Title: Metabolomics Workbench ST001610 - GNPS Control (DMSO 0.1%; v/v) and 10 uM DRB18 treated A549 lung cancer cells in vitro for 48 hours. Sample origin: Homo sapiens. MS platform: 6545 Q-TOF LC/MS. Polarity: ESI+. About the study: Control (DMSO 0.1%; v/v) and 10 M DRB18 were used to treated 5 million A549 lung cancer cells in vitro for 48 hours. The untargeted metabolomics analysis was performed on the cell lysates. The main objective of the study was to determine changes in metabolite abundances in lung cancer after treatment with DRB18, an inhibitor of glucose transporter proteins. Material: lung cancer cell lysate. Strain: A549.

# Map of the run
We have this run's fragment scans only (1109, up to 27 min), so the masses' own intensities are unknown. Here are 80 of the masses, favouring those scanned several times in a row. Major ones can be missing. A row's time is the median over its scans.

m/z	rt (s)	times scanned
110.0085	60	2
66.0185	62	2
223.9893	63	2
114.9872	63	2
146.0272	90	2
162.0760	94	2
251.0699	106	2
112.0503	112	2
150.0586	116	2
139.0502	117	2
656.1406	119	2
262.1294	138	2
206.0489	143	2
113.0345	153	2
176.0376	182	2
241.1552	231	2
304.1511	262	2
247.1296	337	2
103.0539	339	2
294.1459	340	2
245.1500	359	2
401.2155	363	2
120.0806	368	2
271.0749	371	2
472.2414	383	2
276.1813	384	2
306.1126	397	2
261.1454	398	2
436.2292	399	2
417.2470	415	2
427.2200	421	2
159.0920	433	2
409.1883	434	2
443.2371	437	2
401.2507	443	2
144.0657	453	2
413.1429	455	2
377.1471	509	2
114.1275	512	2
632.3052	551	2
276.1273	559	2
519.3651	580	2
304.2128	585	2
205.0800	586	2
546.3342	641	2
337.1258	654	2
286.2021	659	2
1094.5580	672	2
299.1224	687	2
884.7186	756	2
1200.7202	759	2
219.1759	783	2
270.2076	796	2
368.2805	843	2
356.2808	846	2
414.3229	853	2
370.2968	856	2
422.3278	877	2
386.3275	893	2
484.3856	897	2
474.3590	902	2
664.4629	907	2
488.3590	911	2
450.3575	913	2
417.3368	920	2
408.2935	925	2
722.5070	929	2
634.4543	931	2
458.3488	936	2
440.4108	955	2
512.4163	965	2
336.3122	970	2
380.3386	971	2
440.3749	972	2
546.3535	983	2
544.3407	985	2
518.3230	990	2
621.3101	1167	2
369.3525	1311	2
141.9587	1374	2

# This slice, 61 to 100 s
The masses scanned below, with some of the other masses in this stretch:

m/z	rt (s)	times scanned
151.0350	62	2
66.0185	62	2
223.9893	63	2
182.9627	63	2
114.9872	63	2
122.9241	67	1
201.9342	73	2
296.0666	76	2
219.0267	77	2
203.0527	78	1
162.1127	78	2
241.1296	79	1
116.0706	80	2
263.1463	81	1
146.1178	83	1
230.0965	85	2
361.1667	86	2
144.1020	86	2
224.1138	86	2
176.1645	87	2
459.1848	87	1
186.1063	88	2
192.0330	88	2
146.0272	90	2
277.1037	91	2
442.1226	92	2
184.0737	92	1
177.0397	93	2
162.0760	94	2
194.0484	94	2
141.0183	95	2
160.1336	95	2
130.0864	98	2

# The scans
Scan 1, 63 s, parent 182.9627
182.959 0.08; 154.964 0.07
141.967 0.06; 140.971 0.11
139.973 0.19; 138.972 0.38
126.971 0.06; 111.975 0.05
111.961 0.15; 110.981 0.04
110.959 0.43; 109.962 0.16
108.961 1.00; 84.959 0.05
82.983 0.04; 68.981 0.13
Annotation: Reads as inorganic or metal-containing ion. Confidence 0.80.

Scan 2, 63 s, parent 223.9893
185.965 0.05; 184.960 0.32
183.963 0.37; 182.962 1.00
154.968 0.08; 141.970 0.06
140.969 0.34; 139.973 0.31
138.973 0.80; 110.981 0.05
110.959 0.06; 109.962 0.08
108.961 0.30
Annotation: Reads as inorganic or metal-containing ion. Confidence 0.80.

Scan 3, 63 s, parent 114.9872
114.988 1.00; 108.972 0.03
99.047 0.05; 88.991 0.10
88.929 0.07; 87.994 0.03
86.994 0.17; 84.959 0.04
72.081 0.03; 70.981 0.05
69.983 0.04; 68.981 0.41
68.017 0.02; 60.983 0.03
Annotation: Reads as inorganic or metal-containing ion. A better scan would help confirm this. Confidence 0.78.

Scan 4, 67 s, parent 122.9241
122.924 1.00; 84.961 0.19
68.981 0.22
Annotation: Reads as inorganic or metal-containing ion. A better scan would help confirm this. Confidence 0.66.

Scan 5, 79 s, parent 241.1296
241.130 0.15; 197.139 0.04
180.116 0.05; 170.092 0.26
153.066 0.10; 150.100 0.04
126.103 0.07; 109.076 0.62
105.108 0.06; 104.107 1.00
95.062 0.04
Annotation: Likely Anserine, Cn1cncc1CC(NC(=O)CCN)C(=O)O (C10H16N4O3, [M+H]+). Confidence 0.81.
Fragment ions: m/z 241.130 precursor; m/z 197.139 C9H17N4O+ (CO2 lost); m/z 170.092 C7H12N3O2+ (piece *NC(Cc1cncn1C)C(=O)O); m/z 153.066 C7H9N2O2+ (piece *C(Cc1cncn1C)C(=O)O); m/z 126.103 C6H12N3+; m/z 109.076 C6H9N2+; m/z 104.107 C5H14NO+
Structure candidates for C10H16N4O3 [M+H]+, most likely first: Anserine, Cn1cncc1CC(NC(=O)CCN)C(=O)O: 0.81; Balenine, Cn1cnc(CC(NC(=O)CCN)C(=O)O)c1: 0.03; not listed: 0.16

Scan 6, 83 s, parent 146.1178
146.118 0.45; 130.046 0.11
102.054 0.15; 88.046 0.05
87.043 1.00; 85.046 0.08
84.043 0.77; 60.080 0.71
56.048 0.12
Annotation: The ion is C7H16NO2+. A better scan would help confirm this. Confidence 0.98.
Fragment ions: m/z 146.118 precursor; m/z 102.054 C4H8NO2+ (C3H8 lost); m/z 84.043 C4H6NO+; m/z 60.080 C3H10N+ (C4H6O2 lost)
Structure candidates for C7H16NO2 [M]+, most likely first: Acetylcholine, CC(=O)OCC[N+](C)(C)C: 0.06; Deoxycarnitine, C[N+](C)(C)CCCC(=O)O: 0.04; 2-formyloxypropyl(trimethyl)azanium, CC(C[N+](C)(C)C)OC=O: 0.03; not listed: 0.87

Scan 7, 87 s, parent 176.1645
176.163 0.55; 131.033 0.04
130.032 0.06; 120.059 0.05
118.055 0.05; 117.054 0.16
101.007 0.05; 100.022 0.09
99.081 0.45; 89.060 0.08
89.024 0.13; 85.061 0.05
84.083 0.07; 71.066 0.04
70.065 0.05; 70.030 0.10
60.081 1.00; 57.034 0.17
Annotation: Best ion formula, uncertain: C9H22NO2+. The call may need more than this one scan. Confidence 0.77.
Fragment ions: m/z 176.163 precursor; m/z 99.081 C6H11O+; m/z 70.065 C4H8N+; m/z 60.081 C3H10N+; m/z 57.034 C3H5O+
Structure candidates for C9H22NO2 [M]+, most likely first: CCC(O)CC(O)C[N+](C)(C)C (in silico): 0.12; 5,6-dihydroxyhexyl(trimethyl)azanium, C[N+](C)(C)CCCCC(O)CO: 0.03; not listed: 0.85

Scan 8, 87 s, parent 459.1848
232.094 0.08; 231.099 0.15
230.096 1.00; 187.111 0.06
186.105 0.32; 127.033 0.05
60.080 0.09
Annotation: Tentatively Ergothioneine, C[N+](C)(C)C(Cc1cnc([S-])[nH]1)C(=O)O (C9H15N3O2S, [2M+H]+). Another ion of the same compound would help confirm this. Confidence 0.59.
Fragment ions: m/z 232.094 C9H18N3S2+; m/z 186.105 C8H16N3S+; m/z 127.033 C5H7N2S+; m/z 60.080 C3H10N+

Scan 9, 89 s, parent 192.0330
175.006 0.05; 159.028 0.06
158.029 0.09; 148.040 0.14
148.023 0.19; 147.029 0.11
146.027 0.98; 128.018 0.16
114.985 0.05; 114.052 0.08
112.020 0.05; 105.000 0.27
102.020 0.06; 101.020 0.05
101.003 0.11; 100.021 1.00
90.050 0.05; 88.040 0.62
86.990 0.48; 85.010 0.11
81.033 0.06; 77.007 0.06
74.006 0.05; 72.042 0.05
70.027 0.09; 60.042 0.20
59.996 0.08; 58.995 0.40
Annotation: Tentatively 2-methyl-1,3-thiazolidine-2,4-dicarboxylic acid, CC1(C(=O)O)NC(C(=O)O)CS1 (C6H9NO4S, [M+H]+). Confidence 0.57.
Fragment ions: m/z 175.006 C6H7O4S+ (NH3 lost); m/z 146.027 C5H8NO2S+ (CH2O2 lost); m/z 114.985 C4H3O2S+ (C2H7NO2 lost); m/z 105.000 C3H5O2S+ (C3H5NO2 lost); m/z 100.021 C4H6NS+ (C2H4O4 lost); m/z 88.040 C3H6NO2+; m/z 86.990 C3H3OS+; m/z 85.010 C4H5S+; m/z 81.033 C5H5O+; m/z 74.006 C2H4NS+; m/z 58.995 C2H3S+
Structure candidates for C6H9NO4S [M+H]+, most likely first: 2-methyl-1,3-thiazolidine-2,4-dicarboxylic acid, CC1(C(=O)O)NC(C(=O)O)CS1: 0.57; 2-(carboxymethyl)-1,3-thiazolidine-4-carboxylic acid, O=C(O)CC1NC(C(=O)O)CS1: 0.06; thiomorpholine-3,5-dicarboxylic acid, O=C(O)C1CSCC(C(=O)O)N1: 0.06; thiomorpholine-2,5-dicarboxylic acid, O=C(O)C1CSC(C(=O)O)CN1: 0.05; 2-methyl-1,3-thiazolidine-2,5-dicarboxylic acid, CC1(C(=O)O)NCC(C(=O)O)S1: 0.04; not listed: 0.22

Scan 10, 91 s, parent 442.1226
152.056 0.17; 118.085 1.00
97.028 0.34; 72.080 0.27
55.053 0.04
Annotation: By mass alone: 118.085 C5H12NO2+, 97.028 C5H5O2+, 72.080 C4H10N+. Formula: undetermined. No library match.

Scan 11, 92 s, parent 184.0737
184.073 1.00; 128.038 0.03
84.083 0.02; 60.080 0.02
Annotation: The ion is C5H15NO4P+. A better scan would help confirm this.

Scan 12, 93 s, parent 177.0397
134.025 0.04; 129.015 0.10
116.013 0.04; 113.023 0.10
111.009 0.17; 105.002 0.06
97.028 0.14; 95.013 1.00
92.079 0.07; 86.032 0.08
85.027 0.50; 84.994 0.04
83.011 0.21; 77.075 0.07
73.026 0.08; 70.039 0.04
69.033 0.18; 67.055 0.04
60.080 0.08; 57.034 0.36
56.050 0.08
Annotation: C6H9O6+; most likely C6H8O6 as [M+H]+. No structure assigned. A better scan would help confirm this. Confidence 0.79.
Fragment ions: m/z 113.023 C5H5O3+ (CH2O2 + H2O lost); m/z 97.028 C5H5O2+ (CH4O4 lost); m/z 95.013 C5H3O2+; m/z 85.027 C4H5O2+ (C2H4O4 lost); m/z 69.033 C4H5O+; m/z 57.034 C3H5O+
Structure candidates for C6H8O6 [M+H]+, most likely first: Ascorbic acid, O=C1OC(C(O)CO)C(O)=C1O: 0.34; O=C1OC(CO)C(O)C(O)C1=O: 0.04; not listed: 0.62

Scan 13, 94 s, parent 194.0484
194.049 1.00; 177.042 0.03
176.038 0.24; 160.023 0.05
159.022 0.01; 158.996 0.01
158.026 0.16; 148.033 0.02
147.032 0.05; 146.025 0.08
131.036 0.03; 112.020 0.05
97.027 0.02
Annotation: Best ion formula, uncertain: C6H12NO4S+. The call may need more than this one scan. Confidence 0.81.
Fragment ions: m/z 194.049 precursor; m/z 176.038 C6H10NO3S+ (H2O lost); m/z 158.026 C6H8NO2S+ (2 H2O lost)

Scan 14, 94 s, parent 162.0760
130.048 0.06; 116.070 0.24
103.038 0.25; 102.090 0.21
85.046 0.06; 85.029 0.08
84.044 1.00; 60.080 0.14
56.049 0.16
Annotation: Tentatively Glutamic acid gamma methyl ester, COC(=O)CCC(N)C(=O)O (C6H11NO4, [M+H]+). Confidence 0.67. Likely class: Carboxylic acids and derivatives.
Fragment ions: m/z 116.070 C5H10NO2+ (CH2O2 lost); m/z 103.038 C4H7O3+ (C2H5NO lost); m/z 85.029 C4H5O2+ (C2H7NO2 lost); m/z 84.044 C4H6NO+ (C2H6O3 lost); m/z 60.080 C3H10N+; m/z 56.049 C3H6N+
Structure candidates for C6H11NO4 [M+H]+, most likely first: Glutamic acid gamma methyl ester, COC(=O)CCC(N)C(=O)O: 0.67; methyl glutamate, COC(=O)C(N)CCC(=O)O: 0.03; not listed: 0.30

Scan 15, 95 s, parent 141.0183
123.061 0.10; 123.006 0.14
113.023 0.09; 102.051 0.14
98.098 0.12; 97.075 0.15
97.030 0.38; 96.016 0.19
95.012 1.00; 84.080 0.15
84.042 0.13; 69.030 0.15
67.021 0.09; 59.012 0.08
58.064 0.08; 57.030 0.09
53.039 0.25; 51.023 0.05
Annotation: Appears at about the same time as scan 12, and the two masses fit one molecule, C6H8O6, as [M+H]+ there and [M+H-2H2O]+ here. Going by this scan only: Losses from the precursor: CH2O2 to 95.012. By mass alone: 113.023 C5H5O3+, 95.012 C5H3O2+, 59.012 C2H3O2+, 53.039 C4H5+. Formula: undetermined. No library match.

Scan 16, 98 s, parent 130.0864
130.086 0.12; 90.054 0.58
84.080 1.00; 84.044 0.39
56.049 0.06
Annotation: Tentatively Pipecolic acid, O=C(O)C1CCCCN1 (C6H11NO2, [M+H]+). Confidence 0.67.
Fragment ions: m/z 130.086 precursor; m/z 90.054 C3H8NO2+ (C3H4 lost); m/z 84.080 C5H10N+ (CH2O2 lost); m/z 84.044 C4H6NO+ (C2H6O lost); m/z 56.049 C3H6N+ (C3H6O2 lost)
Structure candidates for C6H11NO2 [M+H]+, most likely first: Pipecolic acid, O=C(O)C1CCCCN1: 0.67; not listed: 0.33

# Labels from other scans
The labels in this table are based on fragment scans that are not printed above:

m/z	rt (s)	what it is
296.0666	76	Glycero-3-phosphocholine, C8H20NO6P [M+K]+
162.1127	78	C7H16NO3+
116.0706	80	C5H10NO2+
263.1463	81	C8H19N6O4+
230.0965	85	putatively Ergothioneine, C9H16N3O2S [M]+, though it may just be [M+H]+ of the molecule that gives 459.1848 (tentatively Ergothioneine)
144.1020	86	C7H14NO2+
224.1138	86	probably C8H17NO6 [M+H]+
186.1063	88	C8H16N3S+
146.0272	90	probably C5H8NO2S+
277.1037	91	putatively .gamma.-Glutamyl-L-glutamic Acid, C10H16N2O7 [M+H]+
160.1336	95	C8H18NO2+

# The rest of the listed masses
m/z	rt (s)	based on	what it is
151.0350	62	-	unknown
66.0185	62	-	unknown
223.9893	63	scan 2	probably an inorganic or metal-containing ion
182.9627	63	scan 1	probably an inorganic or metal-containing ion
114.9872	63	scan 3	probably an inorganic or metal-containing ion
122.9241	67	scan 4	probably an inorganic or metal-containing ion
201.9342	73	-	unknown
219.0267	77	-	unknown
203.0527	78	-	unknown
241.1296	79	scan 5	likely Anserine, C10H16N4O3 [M+H]+
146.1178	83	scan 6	probably C7H16NO2+
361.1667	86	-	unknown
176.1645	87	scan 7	tentatively C9H22NO2+
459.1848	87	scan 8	tentatively Ergothioneine, C9H15N3O2S [2M+H]+
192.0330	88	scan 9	tentatively 2-methyl-1,3-thiazolidine-2,4-dicarboxylic acid, C6H9NO4S [M+H]+
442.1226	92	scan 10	unknown
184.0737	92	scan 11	probably C5H15NO4P+
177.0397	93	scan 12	probably C6H8O6 [M+H]+
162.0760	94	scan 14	tentatively Glutamic acid gamma methyl ester, C6H11NO4 [M+H]+
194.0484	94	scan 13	tentatively C6H12NO4S+
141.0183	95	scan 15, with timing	probably [M+H-2H2O]+ of the molecule that gives 177.0397 (C6H8O6)
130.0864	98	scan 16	tentatively Pipecolic acid, C6H11NO2 [M+H]+

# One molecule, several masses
- At 93 s, 2 masses probably come from one molecule, C6H8O6: 177.0397 [M+H]+ and 141.0183 [M+H-2H2O]+.